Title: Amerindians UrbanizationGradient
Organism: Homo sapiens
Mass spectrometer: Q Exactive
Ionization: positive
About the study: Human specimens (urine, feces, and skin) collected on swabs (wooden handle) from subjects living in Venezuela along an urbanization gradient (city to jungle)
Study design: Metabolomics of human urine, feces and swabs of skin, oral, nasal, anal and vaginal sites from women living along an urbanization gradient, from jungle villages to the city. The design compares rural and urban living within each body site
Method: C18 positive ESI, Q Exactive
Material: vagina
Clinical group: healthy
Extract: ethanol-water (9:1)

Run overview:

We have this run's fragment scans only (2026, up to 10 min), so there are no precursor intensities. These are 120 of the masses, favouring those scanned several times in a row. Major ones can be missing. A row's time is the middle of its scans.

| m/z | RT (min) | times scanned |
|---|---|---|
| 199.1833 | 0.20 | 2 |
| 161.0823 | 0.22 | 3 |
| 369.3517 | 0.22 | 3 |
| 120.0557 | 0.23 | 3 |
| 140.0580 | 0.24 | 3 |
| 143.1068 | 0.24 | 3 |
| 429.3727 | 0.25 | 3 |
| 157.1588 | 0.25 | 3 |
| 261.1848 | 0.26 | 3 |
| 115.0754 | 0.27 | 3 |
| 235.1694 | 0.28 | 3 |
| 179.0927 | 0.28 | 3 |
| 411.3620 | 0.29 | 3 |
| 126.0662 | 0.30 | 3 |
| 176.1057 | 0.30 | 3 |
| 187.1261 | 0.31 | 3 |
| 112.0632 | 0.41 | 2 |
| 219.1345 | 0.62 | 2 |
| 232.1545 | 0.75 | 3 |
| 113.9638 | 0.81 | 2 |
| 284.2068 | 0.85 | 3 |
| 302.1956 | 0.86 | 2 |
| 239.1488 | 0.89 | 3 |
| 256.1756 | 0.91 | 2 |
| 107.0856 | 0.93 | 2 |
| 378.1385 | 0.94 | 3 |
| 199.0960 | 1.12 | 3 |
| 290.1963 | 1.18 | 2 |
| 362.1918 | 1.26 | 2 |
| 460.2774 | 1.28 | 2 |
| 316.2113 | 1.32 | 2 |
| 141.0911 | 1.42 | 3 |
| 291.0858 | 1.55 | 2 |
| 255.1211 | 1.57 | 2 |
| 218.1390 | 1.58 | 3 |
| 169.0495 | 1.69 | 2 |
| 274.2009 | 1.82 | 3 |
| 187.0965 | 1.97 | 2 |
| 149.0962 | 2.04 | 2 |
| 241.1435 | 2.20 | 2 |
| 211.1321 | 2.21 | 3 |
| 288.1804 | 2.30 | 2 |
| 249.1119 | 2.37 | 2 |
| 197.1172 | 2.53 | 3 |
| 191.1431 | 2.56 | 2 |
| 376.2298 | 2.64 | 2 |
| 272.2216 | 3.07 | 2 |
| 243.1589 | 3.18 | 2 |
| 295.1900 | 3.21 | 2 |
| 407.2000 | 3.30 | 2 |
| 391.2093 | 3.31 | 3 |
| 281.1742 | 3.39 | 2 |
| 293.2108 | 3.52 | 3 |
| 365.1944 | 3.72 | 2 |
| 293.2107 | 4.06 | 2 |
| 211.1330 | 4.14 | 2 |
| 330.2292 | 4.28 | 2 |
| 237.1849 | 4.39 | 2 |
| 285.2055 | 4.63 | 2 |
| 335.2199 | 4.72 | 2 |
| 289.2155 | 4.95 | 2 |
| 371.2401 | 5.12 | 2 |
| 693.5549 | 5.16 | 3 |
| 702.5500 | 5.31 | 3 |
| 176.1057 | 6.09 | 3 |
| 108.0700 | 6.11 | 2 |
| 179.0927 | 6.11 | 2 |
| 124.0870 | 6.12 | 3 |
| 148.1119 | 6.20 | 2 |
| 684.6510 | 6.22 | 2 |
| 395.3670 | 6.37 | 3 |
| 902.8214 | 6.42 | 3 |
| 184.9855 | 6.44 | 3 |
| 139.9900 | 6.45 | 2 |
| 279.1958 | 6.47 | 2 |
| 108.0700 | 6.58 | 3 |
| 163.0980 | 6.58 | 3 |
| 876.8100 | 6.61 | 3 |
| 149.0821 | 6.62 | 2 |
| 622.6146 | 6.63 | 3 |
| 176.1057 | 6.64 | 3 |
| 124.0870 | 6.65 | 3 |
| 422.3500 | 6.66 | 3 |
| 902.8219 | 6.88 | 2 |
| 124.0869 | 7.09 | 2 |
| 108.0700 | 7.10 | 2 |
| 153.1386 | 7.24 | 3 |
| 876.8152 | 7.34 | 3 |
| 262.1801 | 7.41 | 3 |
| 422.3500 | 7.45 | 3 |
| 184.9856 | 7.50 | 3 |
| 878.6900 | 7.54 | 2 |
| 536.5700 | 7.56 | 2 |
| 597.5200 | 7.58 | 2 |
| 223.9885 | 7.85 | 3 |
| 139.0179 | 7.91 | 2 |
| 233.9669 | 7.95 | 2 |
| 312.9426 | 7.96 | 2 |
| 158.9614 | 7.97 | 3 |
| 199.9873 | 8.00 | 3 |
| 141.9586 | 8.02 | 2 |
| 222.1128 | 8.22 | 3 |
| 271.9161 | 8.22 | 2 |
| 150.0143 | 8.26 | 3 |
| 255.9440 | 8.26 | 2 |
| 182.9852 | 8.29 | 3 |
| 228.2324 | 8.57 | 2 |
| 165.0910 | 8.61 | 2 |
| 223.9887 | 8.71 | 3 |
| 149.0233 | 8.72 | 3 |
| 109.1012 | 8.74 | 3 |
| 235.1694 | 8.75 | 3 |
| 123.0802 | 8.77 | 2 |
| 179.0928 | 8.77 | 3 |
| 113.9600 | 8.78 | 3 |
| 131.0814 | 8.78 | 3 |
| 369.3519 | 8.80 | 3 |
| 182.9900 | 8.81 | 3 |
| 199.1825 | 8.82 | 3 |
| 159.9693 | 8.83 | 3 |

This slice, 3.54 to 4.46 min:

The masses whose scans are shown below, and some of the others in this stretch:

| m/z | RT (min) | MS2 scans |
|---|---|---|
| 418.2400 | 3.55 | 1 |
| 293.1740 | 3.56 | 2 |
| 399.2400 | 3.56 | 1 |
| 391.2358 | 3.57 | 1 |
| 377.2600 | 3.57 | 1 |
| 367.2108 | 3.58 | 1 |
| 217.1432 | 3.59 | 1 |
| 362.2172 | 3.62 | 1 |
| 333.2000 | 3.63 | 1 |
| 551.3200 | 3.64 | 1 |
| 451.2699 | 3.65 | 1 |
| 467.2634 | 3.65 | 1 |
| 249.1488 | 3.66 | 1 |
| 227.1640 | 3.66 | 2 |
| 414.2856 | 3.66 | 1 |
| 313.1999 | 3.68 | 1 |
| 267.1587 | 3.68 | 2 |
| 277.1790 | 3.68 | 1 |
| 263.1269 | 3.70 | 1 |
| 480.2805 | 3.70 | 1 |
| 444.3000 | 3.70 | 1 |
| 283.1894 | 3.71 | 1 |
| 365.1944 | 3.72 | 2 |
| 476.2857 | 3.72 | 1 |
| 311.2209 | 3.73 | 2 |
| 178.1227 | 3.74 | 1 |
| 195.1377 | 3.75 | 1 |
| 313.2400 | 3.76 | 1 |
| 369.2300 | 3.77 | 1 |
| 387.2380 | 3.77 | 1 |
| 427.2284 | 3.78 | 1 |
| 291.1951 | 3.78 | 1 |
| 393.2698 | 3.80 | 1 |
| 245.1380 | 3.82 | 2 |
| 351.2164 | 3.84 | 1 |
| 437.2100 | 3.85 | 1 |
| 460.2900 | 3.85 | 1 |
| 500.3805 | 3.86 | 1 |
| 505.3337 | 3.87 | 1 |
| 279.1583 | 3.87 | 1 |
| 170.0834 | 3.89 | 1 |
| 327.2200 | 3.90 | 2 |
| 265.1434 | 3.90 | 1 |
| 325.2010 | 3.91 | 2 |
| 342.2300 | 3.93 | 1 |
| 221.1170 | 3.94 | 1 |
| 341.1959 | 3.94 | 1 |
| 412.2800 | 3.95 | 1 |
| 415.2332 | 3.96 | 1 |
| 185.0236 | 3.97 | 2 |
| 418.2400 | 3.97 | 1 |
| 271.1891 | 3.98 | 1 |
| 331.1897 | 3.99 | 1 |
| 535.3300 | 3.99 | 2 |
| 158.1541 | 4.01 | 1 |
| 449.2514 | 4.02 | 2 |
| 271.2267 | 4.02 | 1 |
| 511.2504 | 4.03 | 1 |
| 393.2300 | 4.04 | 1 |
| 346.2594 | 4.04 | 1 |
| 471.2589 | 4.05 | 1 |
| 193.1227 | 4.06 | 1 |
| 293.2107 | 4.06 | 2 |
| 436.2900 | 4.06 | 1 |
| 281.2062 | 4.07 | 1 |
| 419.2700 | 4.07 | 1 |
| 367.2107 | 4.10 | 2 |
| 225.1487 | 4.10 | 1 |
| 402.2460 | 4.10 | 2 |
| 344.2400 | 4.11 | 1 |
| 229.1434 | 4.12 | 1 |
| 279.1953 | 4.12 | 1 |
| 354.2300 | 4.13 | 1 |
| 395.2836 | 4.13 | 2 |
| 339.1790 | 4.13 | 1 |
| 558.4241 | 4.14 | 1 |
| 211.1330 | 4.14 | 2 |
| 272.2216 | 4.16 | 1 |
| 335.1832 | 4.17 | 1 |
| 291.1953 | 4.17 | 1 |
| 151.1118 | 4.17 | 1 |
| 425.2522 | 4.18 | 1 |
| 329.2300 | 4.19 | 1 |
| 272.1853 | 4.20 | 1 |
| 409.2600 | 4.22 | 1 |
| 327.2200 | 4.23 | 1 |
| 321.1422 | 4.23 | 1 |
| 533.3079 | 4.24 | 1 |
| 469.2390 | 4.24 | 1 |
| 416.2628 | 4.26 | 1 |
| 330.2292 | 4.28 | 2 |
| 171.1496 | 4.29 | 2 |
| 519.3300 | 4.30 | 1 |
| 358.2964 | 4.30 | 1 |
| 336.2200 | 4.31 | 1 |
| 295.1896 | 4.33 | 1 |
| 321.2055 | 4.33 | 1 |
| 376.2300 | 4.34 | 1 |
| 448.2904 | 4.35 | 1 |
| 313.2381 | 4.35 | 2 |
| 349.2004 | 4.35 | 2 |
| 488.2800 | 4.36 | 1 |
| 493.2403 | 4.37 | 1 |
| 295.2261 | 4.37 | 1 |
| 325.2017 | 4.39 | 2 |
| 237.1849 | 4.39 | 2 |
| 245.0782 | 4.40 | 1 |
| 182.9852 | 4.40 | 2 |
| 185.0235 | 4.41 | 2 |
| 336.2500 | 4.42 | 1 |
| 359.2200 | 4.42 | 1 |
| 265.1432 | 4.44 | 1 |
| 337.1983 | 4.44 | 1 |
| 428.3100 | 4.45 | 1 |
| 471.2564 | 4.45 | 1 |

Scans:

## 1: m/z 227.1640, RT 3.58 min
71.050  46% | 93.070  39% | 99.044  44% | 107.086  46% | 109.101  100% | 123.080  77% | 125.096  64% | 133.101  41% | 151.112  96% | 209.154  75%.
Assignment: C13H23O3+; most likely C13H22O3 as [M+H]+. No structure assigned.
Candidates for C13H22O3 [M+H]+, with the chance of each:
6,6-dimethyl-2,5,10-undecanetrione, CC(=O)CCCC(C)(C)C(=O)CCC(C)=O 0.19
something else 0.81
Assigned peaks:
71.050: C4H7O+ (C9H16O2 lost)
93.070: C7H9+ (C6H14O3 lost)
99.044: C5H7O2+ (C8H16O lost)
107.086: C8H11+ (C5H12O3 lost)
109.101: C8H13+ (C5H10O3 lost)
151.112: C10H15O+ (C3H8O2 lost)
209.154: C13H21O2+ (H2O lost)

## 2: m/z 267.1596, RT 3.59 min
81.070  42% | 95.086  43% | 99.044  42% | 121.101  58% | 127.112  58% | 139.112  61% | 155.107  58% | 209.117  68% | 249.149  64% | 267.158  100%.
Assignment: Ion formula C15H23O4+; adduct and structure open.
Assigned peaks:
81.070: C6H9+ (C9H14O4 lost)
95.086: C7H11+ (C8H12O4 lost)
99.044: C5H7O2+ (C10H16O2 lost)
127.112: C8H15O+ (C7H8O3 lost)
139.112: C9H15O+ (C6H8O3 lost)
155.107: C9H15O2+ (C6H8O2 lost)
209.117: C12H17O3+ (C3H6O lost)
249.149: C15H21O3+ (H2O lost)
267.158: precursor

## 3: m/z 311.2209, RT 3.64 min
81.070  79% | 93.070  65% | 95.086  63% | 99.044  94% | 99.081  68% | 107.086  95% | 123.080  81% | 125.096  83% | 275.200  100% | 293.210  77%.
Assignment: Ion formula C18H31O4+; adduct and structure open.
Assigned peaks:
81.070: C6H9+
93.070: C7H9+
95.086: C7H11+
99.044: C5H7O2+
99.081: C6H11O+
107.086: C8H11+
275.200: C18H27O2+ (2 H2O lost)
293.210: C18H29O3+ (H2O lost)

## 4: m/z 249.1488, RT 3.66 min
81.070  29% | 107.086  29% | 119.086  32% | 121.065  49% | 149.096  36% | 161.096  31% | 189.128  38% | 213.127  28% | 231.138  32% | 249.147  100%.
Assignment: Ion formula C15H21O3+; adduct and structure open.
Assigned peaks:
81.070: C6H9+ (C9H12O3 lost)
107.086: C8H11+ (C7H10O3 lost)
119.086: C9H11+ (C6H10O3 lost)
121.065: C8H9O+ (C7H12O2 lost)
149.096: C10H13O+ (C5H8O2 lost)
161.096: C11H13O+ (C4H8O2 lost)
189.128: C13H17O+ (C2H4O2 lost)
213.127: C15H17O+ (2 H2O lost)
231.138: C15H19O2+ (H2O lost)
249.147: precursor

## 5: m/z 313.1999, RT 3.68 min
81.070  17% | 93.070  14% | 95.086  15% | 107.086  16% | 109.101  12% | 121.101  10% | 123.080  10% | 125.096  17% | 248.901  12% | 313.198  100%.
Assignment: Ranked ion formulas (unconfirmed): C17H29O5+, score 0.83. Under C17H29O5+: peaks explained: 109.101 C8H13+, 107.086 C8H11+, 95.086 C7H11+, 93.070 C7H9+, 81.070 C6H9+. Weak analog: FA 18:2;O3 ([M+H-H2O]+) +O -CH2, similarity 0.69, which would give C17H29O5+.

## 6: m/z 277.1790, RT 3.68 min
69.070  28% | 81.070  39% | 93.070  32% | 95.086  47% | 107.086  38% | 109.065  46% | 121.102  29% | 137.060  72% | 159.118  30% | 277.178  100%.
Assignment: Ion formula C17H25O3+; adduct and structure open.
Assigned peaks:
69.070: C5H9+
81.070: C6H9+ (C11H16O3 lost)
93.070: C7H9+ (C10H16O3 lost)
95.086: C7H11+ (C10H14O3 lost)
107.086: C8H11+ (C9H14O3 lost)
109.065: C7H9O+ (C10H16O2 lost)
137.060: C8H9O2+ (C9H16O lost)
159.118: C12H15+ (C5H10O3 lost)
277.178: precursor

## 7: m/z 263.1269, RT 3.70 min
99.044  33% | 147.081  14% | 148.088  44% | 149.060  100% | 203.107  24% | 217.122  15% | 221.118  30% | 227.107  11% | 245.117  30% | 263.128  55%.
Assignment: Ion formula C15H19O4+; adduct and structure open.
Assigned peaks:
99.044: C5H7O2+ (C10H12O2 lost)
147.081: C10H11O+ (C5H8O3 lost)
148.088: C10H12O+•
149.060: C9H9O2+ (C6H10O2 lost)
203.107: C13H15O2+ (C2H4O2 lost)
217.122: C14H17O2+ (CH2O2 lost)
221.118: C13H17O3+ (C2H2O lost)
227.107: C15H15O2+ (2 H2O lost)
245.117: C15H17O3+ (H2O lost)
263.128: precursor

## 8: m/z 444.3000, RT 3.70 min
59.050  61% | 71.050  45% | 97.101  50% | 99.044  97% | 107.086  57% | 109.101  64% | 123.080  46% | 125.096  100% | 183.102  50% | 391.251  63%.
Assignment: Fragments with one fitting formula: 109.101 C8H13+, 107.086 C8H11+, 97.101 C7H13+, 59.050 C3H7O+.

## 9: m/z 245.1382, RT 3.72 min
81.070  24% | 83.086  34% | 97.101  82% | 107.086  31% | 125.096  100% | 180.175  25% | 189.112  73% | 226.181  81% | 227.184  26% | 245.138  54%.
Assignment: Ion formula C12H21O5+; adduct and structure open.
Assigned peaks:
81.070: C6H9+ (C6H12O5 lost)
83.086: C6H11+ (C6H10O5 lost)
97.101: C7H13+ (C5H8O5 lost)
107.086: C8H11+ (C4H10O5 lost)
189.112: C9H17O4+ (C3H4O lost)
245.138: precursor

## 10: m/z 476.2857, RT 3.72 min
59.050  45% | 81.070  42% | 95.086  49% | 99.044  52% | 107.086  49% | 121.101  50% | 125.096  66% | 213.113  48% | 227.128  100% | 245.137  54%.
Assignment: Fragments with one fitting formula: 107.086 C8H11+, 95.086 C7H11+, 81.070 C6H9+, 59.050 C3H7O+. Ranked ion formulas (unconfirmed): C23H42NO9+, score 0.47.

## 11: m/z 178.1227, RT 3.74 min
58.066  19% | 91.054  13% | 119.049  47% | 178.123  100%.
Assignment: Ion formula C11H16NO+; adduct and structure open.
Candidates for C11H16NO [M]+, with the chance of each:
(3-formylphenyl)methyl-trimethylazanium, C[N+](C)(C)Cc1cccc(C=O)c1 0.31
(2-formylphenyl)methyl-trimethylazanium, C[N+](C)(C)Cc1ccccc1C=O 0.27
trimethyl(phenacyl)azanium, C[N+](C)(C)CC(=O)c1ccccc1 0.16
(4-formylphenyl)methyl-trimethylazanium, C[N+](C)(C)Cc1ccc(C=O)cc1 0.04
something else 0.22
Assigned peaks:
58.066: C3H8N+ (C8H8O lost)
91.054: C7H7+ (C4H9NO lost)
119.049: C8H7O+ (C3H9N lost)
178.123: precursor

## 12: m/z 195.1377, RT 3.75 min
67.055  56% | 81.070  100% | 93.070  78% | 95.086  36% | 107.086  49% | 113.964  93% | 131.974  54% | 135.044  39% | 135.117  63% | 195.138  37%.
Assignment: C12H19O2+; most likely C12H18O2 as [M+H]+. No structure assigned.
Assigned peaks:
67.055: C5H7+ (C7H12O2 lost)
81.070: C6H9+ (C6H10O2 lost)
93.070: C7H9+ (C5H10O2 lost)
95.086: C7H11+ (C5H8O2 lost)
107.086: C8H11+ (C4H8O2 lost)
135.117: C10H15+ (C2H4O2 lost)
195.138: precursor

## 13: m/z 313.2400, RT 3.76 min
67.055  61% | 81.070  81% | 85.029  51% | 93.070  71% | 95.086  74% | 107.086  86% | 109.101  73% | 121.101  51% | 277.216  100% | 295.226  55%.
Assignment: Fragments with one fitting formula: 109.101 C8H13+, 107.086 C8H11+, 95.086 C7H11+, 93.070 C7H9+, 85.029 C4H5O2+, 81.070 C6H9+, 67.055 C5H7+.

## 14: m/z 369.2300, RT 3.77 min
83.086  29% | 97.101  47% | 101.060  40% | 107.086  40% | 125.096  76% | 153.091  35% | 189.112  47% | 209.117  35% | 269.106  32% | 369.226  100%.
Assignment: Ion formula C20H33O6+; adduct and structure open.
Assigned peaks:
83.086: C6H11+
97.101: C7H13+
101.060: C5H9O2+
107.086: C8H11+
153.091: C9H13O2+
189.112: C9H17O4+ (C11H16O2 lost)
209.117: C12H17O3+ (C8H16O3 lost)
369.226: precursor

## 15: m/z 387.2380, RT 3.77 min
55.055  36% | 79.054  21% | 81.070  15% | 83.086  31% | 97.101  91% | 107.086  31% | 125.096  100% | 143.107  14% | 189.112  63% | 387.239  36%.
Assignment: Ion formula C20H35O7+; adduct and structure open.
Assigned peaks:
55.055: C4H7+
79.054: C6H7+
81.070: C6H9+
83.086: C6H11+
97.101: C7H13+
107.086: C8H11+
143.107: C8H15O2+
189.112: C9H17O4+ (C11H18O3 lost)
387.239: precursor

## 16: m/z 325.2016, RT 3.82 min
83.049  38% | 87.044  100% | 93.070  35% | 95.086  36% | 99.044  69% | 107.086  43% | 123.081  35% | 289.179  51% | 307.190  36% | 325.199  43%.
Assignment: C18H29O5+; most likely C18H28O5 as [M+H]+. No structure assigned.
Assigned peaks:
83.049: C5H7O+
87.044: C4H7O2+
93.070: C7H9+
95.086: C7H11+
99.044: C5H7O2+
107.086: C8H11+
289.179: C18H25O3+ (2 H2O lost)
307.190: C18H27O4+ (H2O lost)
325.199: precursor

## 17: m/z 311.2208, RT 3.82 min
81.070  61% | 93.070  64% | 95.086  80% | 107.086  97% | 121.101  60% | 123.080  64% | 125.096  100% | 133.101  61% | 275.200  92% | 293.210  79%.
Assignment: Ion formula C18H31O4+; adduct and structure open.
Assigned peaks:
81.070: C6H9+
93.070: C7H9+
95.086: C7H11+
107.086: C8H11+
275.200: C18H27O2+ (2 H2O lost)
293.210: C18H29O3+ (H2O lost)

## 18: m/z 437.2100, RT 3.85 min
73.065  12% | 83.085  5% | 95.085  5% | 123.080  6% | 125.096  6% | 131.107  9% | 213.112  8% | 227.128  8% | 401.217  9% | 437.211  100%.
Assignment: Fragments with one fitting formula: 95.085 C7H11+, 83.085 C6H11+.

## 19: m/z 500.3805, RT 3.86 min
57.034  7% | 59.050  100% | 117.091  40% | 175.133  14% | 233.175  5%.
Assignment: Likely PPG (8), CC(O)COC(C)COC(C)COC(C)COC(C)COC(C)COC(C)COC(C)CO (C24H50O9, [M+NH4]+).
Candidates for C24H50O9 [M+NH4]+, with the chance of each:
PPG (8), CC(O)COC(C)COC(C)COC(C)COC(C)COC(C)COC(C)COC(C)CO 0.72
CC(O)COC(C)COC(C)COC(C)COCC(C)OCC(C)OCC(C)OCC(C)O 0.06
something else 0.22
Assigned peaks:
57.034: C3H5O+
59.050: C3H7O+
117.091: C6H13O2+
175.133: C9H19O3+
233.175: C12H25O4+

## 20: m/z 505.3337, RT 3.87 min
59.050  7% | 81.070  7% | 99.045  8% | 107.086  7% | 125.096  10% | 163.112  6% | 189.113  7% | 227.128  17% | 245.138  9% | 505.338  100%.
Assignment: Appears at about the same time as scan 19, and the two masses fit one molecule, C24H50O9, as [M+NH4]+ there and [M+Na]+ here. Likely PPG (8), CC(O)COC(C)COC(C)COC(C)COC(C)COC(C)COC(C)COC(C)CO (C24H50O9, [M+Na]+). This ion alone may not settle the call.
Assigned peaks:
59.050: C3H7O+
81.070: C6H9+
99.045: C5H7O2+
107.086: C8H11+
163.112: C11H15O+
189.113: C9H17O4+
227.128: C12H19O4+
245.138: C12H21O5+
505.338: precursor

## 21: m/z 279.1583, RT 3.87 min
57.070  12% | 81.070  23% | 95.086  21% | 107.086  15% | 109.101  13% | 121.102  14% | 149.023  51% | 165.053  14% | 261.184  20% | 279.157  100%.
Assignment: Ranked ion formulas (unconfirmed): C16H23O4+, score 0.79. If right, neutral C16H22O4, [M+H]+. Under C16H23O4+: fragment formulas: 149.023 C8H5O3+, 109.101 C8H13+, 107.086 C8H11+, 95.086 C7H11+, 81.070 C6H9+, 57.070 C4H9+.

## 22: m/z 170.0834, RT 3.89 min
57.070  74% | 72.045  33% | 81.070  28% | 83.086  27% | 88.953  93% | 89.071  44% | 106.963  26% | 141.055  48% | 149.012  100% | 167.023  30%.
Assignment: Fragments with one fitting formula: 81.070 C6H9+, 72.045 C3H6NO+, 57.070 C4H9+.

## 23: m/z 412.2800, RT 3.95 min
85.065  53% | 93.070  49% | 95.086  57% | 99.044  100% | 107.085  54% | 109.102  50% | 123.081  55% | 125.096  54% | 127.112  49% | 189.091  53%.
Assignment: Fragments with one fitting formula: 109.102 C8H13+, 107.085 C8H11+, 95.086 C7H11+, 93.070 C7H9+. Ranked ion formulas (unconfirmed): C21H38N3O5+, score 0.36.

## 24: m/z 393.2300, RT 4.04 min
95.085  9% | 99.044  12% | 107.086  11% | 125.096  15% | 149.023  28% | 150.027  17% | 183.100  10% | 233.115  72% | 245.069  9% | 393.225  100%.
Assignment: Fragments with one fitting formula: 107.086 C8H11+, 95.085 C7H11+.

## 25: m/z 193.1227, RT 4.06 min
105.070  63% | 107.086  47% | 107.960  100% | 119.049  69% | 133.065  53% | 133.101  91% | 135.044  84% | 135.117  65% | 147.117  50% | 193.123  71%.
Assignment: Ion formula C12H17O2+; adduct and structure open.
Candidates for C12H18O3 [M+H-H2O]+, with the chance of each:
Jasmonic acid, CCC=CCC1C(=O)CCC1CC(=O)O 0.11
something else 0.89
Assigned peaks:
105.070: C8H9+ (C4H8O2 lost)
107.086: C8H11+ (C4H6O2 lost)
119.049: C8H7O+ (C4H10O lost)
133.065: C9H9O+ (C3H8O lost)
135.044: C8H7O2+ (C4H10 lost)
135.117: C10H15+ (C2H2O2 lost)
147.117: C11H15+ (CH2O2 lost)
193.123: precursor

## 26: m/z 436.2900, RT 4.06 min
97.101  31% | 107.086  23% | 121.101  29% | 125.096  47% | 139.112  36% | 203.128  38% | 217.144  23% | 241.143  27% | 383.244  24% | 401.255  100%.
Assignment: Ion formula probably C21H42NO8+.
Assigned peaks:
97.101: C7H13+
107.086: C8H11+
139.112: C9H15O+
203.128: C10H19O4+
217.144: C11H21O4+
383.244: C21H35O6+ (2 H2O + NH3 lost)
401.255: C21H37O7+ (H2O + NH3 lost)

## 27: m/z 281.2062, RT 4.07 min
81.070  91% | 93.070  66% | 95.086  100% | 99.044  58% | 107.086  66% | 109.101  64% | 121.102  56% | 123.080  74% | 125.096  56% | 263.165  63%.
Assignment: Fragments with one fitting formula: 109.101 C8H13+, 107.086 C8H11+, 95.086 C7H11+, 93.070 C7H9+, 81.070 C6H9+. Ranked ion formulas (unconfirmed): C12H29N2O5+, score 0.09.

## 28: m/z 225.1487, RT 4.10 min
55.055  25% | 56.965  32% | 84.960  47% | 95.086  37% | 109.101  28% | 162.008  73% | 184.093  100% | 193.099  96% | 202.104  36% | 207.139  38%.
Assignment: C13H21O3+; most likely C13H20O3 as [M+H]+. No structure assigned. Some main peaks are unassigned, so the spectrum may be mixed.

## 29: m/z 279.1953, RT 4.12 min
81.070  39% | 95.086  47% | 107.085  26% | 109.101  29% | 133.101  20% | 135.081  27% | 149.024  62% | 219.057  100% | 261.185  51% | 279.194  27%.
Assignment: Ion formula C17H27O3+; adduct and structure open.
Assigned peaks:
81.070: C6H9+ (C11H18O3 lost)
95.086: C7H11+ (C10H16O3 lost)
107.085: C8H11+ (C9H16O3 lost)
109.101: C8H13+ (C9H14O3 lost)
135.081: C9H11O+ (C8H16O2 lost)
261.185: C17H25O2+ (H2O lost)
279.194: precursor

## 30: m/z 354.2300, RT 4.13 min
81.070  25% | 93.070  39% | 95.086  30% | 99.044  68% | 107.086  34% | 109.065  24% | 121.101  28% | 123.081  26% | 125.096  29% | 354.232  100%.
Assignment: Fragments with one fitting formula: 107.086 C8H11+, 95.086 C7H11+, 93.070 C7H9+, 81.070 C6H9+. Ranked ion formulas (unconfirmed): C19H32NO5+, score 0.32.

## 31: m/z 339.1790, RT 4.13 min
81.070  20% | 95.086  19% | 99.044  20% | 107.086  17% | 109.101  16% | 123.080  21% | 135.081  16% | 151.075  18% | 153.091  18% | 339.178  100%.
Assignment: Ion formula probably C18H27O6+.
Assigned peaks:
81.070: C6H9+
95.086: C7H11+
99.044: C5H7O2+
107.086: C8H11+
109.101: C8H13+
135.081: C9H11O+
151.075: C9H11O2+ (C9H16O4 lost)
153.091: C9H13O2+ (C9H14O4 lost)
339.178: precursor

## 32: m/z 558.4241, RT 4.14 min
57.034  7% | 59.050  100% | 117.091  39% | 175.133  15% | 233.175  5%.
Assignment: Likely PPG (9), CC(O)COC(C)COC(C)COC(C)COC(C)COC(C)COC(C)COC(C)COC(C)CO (C27H56O10, [M+NH4]+).
Candidates for C27H56O10 [M+NH4]+, with the chance of each:
PPG (9), CC(O)COC(C)COC(C)COC(C)COC(C)COC(C)COC(C)COC(C)COC(C)CO 0.90
something else 0.10
Assigned peaks:
57.034: C3H5O+
59.050: C3H7O+
117.091: C6H13O2+
175.133: C9H19O3+
233.175: C12H25O4+

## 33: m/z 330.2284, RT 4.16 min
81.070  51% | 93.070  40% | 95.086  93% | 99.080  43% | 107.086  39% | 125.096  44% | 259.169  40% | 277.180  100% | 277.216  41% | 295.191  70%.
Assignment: C17H32NO5+; most likely C17H28O5 as [M+NH4]+. No structure assigned. This ion alone may not settle the call.
Assigned peaks:
81.070: C6H9+
93.070: C7H9+
95.086: C7H11+
99.080: C6H11O+
107.086: C8H11+
259.169: C17H23O2+
277.180: C17H25O3+ (2 H2O + NH3 lost)
295.191: C17H27O4+ (H2O + NH3 lost)

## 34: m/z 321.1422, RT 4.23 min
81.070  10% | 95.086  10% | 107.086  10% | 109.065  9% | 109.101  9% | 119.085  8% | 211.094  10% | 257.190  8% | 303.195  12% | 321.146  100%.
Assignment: Fragments with one fitting formula: 119.085 C9H11+, 109.101 C8H13+, 107.086 C8H11+, 95.086 C7H11+, 81.070 C6H9+.

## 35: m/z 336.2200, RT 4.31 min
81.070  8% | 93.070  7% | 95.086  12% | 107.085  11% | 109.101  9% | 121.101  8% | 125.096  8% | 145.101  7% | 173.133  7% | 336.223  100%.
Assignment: Ranked ion formulas (unconfirmed): C16H34NO4S+, score 0.89. If right, neutral C16H33NO4S, [M+H]+. Under C16H34NO4S+: peaks explained: 173.133 C13H17+, 145.101 C11H13+, 109.101 C8H13+, 107.085 C8H11+, 95.086 C7H11+, 93.070 C7H9+, 81.070 C6H9+.

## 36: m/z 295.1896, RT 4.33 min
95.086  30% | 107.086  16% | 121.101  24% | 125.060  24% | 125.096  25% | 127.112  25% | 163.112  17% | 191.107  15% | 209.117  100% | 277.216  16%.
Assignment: Ion formula C17H27O4+; adduct and structure open. This scan alone may not settle the call.
Assigned peaks:
95.086: C7H11+
107.086: C8H11+ (C9H16O4 lost)
125.060: C7H9O2+ (C10H18O2 lost)
127.112: C8H15O+ (C9H12O3 lost)
163.112: C11H15O+ (C6H12O3 lost)
191.107: C12H15O2+ (C5H12O2 lost)
209.117: C12H17O3+ (C5H10O lost)

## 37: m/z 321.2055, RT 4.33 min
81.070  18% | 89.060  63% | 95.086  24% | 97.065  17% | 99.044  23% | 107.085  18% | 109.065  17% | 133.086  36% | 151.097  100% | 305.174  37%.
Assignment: Ion formula probably C19H29O4+.
Assigned peaks:
81.070: C6H9+
95.086: C7H11+
97.065: C6H9O+
99.044: C5H7O2+
107.085: C8H11+
109.065: C7H9O+
151.097: C6H15O4+ (C13H14 lost)
305.174: C18H25O4+ (CH4 lost)

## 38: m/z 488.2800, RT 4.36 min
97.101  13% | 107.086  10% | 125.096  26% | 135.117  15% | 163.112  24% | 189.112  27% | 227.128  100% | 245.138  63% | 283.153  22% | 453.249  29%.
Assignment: Fragments with one fitting formula: 135.117 C10H15+, 107.086 C8H11+, 97.101 C7H13+.

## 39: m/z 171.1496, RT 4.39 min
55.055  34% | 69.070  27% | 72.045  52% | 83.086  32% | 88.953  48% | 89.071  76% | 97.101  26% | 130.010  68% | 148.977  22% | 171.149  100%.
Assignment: Ion formula probably C9H19N2O+.
Assigned peaks:
55.055: C4H7+ (C5H12N2O lost)
69.070: C5H9+ (C4H10N2O lost)
72.045: C3H6NO+ (C6H13N lost)
83.086: C6H11+ (C3H8N2O lost)
89.071: C3H9N2O+ (C6H10 lost)
97.101: C7H13+ (C2H6N2O lost)
171.149: precursor

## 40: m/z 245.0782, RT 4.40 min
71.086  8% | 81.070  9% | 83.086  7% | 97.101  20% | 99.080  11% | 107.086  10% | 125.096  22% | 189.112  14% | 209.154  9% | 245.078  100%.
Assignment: Ion formula probably C12H14NaO4+. This scan alone may not settle the call.
Assigned peaks:
71.086: C5H11+ (C7H3NaO4 lost)
81.070: C6H9+ (C6H5NaO4 lost)
83.086: C6H11+ (C6H3NaO4 lost)
99.080: C6H11O+ (C6H3NaO3 lost)
107.086: C8H11+ (C4H3NaO4 lost)
245.078: precursor

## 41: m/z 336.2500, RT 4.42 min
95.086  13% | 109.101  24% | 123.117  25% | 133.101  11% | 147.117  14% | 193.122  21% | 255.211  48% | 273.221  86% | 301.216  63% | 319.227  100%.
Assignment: Fragments with one fitting formula: 123.117 C9H15+, 109.101 C8H13+, 95.086 C7H11+.

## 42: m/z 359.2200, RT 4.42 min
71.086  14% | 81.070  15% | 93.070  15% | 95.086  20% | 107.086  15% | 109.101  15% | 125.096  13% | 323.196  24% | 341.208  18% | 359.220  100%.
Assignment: Ion formula probably C20H32NaO4+.
Candidates for C20H32O4 [M+Na]+, with the chance of each:
Prostaglandin A1, CCCCCC(O)C=CC1C=CC(=O)C1CCCCCCC(=O)O 0.10
PGB1, CCCCCC(O)C=CC1=C(CCCCCCC(=O)O)C(=O)CC1 0.07
something else 0.83
Assigned peaks:
71.086: C5H11+
81.070: C6H9+
93.070: C7H9+
95.086: C7H11+
107.086: C8H11+
109.101: C8H13+
341.208: C20H30NaO3+ (H2O lost)
359.220: precursor

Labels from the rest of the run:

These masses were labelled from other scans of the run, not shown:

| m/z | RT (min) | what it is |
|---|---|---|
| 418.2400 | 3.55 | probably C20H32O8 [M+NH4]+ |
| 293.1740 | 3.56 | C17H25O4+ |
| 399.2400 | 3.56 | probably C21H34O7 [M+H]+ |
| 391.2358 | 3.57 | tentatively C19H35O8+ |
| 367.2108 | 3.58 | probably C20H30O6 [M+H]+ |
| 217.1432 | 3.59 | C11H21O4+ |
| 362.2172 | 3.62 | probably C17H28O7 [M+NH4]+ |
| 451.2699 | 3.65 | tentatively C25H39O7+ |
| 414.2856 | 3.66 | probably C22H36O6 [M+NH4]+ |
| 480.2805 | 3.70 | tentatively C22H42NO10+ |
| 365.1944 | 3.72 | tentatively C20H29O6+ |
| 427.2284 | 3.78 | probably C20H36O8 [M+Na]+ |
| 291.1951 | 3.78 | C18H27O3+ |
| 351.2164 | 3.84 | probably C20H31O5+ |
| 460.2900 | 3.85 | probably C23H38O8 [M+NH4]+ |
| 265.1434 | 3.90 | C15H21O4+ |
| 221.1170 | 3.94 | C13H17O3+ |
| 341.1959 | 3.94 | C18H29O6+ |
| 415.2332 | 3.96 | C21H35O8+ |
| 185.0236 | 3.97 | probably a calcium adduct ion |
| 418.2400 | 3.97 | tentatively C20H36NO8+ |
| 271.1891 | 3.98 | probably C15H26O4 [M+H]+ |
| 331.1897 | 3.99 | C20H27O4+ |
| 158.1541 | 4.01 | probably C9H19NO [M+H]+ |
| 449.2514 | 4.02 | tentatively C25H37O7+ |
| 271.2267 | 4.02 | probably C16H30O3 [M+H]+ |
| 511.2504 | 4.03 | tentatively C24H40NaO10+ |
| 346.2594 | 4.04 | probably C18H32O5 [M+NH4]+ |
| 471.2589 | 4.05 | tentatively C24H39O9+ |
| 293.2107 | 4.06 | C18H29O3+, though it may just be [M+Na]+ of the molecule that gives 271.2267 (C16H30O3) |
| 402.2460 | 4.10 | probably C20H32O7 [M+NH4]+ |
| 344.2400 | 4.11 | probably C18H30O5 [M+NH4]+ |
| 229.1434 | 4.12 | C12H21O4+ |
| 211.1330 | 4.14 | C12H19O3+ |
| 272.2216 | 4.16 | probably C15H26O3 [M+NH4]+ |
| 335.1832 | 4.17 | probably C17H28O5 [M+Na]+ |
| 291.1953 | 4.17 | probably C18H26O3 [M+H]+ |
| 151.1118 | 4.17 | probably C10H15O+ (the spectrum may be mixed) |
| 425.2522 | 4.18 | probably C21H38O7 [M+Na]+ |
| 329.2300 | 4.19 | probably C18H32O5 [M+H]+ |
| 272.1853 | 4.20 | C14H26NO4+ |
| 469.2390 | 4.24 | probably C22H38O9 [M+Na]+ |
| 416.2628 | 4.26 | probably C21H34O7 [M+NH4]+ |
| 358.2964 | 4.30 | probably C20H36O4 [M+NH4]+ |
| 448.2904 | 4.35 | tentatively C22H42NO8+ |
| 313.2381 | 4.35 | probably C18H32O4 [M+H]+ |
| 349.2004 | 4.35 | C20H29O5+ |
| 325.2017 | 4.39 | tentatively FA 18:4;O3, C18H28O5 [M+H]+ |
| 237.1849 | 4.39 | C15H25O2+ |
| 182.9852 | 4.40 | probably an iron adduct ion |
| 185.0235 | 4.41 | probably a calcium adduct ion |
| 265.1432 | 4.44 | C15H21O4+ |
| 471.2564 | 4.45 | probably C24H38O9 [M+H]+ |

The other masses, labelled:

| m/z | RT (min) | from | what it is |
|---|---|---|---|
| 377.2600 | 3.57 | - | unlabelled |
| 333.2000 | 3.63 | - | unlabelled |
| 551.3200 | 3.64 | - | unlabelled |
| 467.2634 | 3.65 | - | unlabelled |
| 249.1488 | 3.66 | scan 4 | C15H21O3+ |
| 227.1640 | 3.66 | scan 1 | probably C13H22O3 [M+H]+ |
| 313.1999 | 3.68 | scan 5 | unlabelled |
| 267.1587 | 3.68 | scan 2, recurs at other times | C15H23O4+ (perhaps background, or a peak's tail) |
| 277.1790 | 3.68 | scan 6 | C17H25O3+ |
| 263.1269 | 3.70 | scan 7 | C15H19O4+ |
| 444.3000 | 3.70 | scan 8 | unlabelled |
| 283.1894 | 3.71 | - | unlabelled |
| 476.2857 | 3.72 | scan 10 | unlabelled |
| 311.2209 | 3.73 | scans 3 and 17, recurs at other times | C18H31O4+ (perhaps background, or a peak's tail) |
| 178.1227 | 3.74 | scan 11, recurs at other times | C11H16NO+ (perhaps background, or a peak's tail) |
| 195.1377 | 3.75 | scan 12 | probably C12H18O2 [M+H]+ |
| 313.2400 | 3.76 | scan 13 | unlabelled |
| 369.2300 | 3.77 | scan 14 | C20H33O6+ |
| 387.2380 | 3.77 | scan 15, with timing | probably [M+H-H2O]+ of the molecule that gives 427.2284 (C20H36O8) |
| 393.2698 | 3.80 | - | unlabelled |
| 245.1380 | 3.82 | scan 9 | C12H21O5+ |
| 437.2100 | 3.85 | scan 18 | unlabelled |
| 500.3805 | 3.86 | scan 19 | likely PPG (8), C24H50O9 [M+NH4]+, usually a lab contaminant |
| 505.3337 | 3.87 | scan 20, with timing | probably [M+Na]+ of the molecule that gives 500.3805 (likely PPG (8)), usually a lab contaminant |
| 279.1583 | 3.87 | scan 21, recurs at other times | unlabelled (perhaps background, or a peak's tail) |
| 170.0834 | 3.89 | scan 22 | unlabelled |
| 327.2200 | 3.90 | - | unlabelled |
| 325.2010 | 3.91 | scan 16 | probably C18H28O5 [M+H]+ |
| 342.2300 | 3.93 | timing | probably [M+NH4]+ of the molecule that gives 325.2010 (C18H28O5) |
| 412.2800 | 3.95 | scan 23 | unlabelled |
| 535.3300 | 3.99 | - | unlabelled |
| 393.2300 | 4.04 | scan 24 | unlabelled |
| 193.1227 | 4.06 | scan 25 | C12H17O2+ |
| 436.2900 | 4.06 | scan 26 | tentatively C21H42NO8+ |
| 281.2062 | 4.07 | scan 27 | unlabelled |
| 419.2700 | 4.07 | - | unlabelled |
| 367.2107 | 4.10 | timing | probably [M+H-H2O]+ of the molecule that gives 402.2460 (C20H32O7) |
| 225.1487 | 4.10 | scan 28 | probably C13H20O3 [M+H]+ (the spectrum may be mixed) |
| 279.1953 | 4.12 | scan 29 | C17H27O3+ |
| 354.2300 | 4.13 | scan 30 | unlabelled |
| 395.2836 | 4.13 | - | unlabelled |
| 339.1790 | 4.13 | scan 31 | tentatively C18H27O6+ |
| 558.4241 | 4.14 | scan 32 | likely PPG (9), C27H56O10 [M+NH4]+, usually a lab contaminant |
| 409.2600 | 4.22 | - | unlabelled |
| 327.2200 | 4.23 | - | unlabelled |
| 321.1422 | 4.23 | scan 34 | unlabelled |
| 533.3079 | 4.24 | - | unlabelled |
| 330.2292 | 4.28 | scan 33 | probably C17H28O5 [M+NH4]+ |
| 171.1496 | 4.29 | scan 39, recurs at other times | tentatively C9H19N2O+ (perhaps background, or a peak's tail) |
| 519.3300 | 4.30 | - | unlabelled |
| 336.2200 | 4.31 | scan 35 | unlabelled |
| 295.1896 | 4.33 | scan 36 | probably C17H27O4+ |
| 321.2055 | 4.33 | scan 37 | tentatively C19H29O4+ |
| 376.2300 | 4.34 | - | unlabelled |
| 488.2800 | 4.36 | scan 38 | unlabelled |
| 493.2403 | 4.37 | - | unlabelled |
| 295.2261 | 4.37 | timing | probably [M+H-H2O]+ of the molecule that gives 313.2381 (C18H32O4) |
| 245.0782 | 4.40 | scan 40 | tentatively C12H14NaO4+ |
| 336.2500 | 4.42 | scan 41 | unlabelled |
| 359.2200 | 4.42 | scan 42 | tentatively C20H32NaO4+ |
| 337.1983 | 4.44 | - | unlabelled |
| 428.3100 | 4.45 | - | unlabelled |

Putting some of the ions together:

- At 3.78 min, 2 masses probably come from one molecule, C20H36O8: 427.2284 [M+Na]+ and 387.2380 [M+H-H2O]+.
- At 3.86 min, 2 masses probably come from one molecule, likely PPG (8) (C24H50O9), usually a lab contaminant: 500.3805 [M+NH4]+ and 505.3337 [M+Na]+.
- At 3.91 min, 2 masses probably come from one molecule, C18H28O5: 325.2010 [M+H]+ and 342.2300 [M+NH4]+.
- At 4.10 min, 2 masses probably come from one molecule, C20H32O7: 402.2460 [M+NH4]+ and 367.2107 [M+H-H2O]+.
- At 4.35 min, 2 masses probably come from one molecule, C18H32O4: 313.2381 [M+H]+ and 295.2261 [M+H-H2O]+.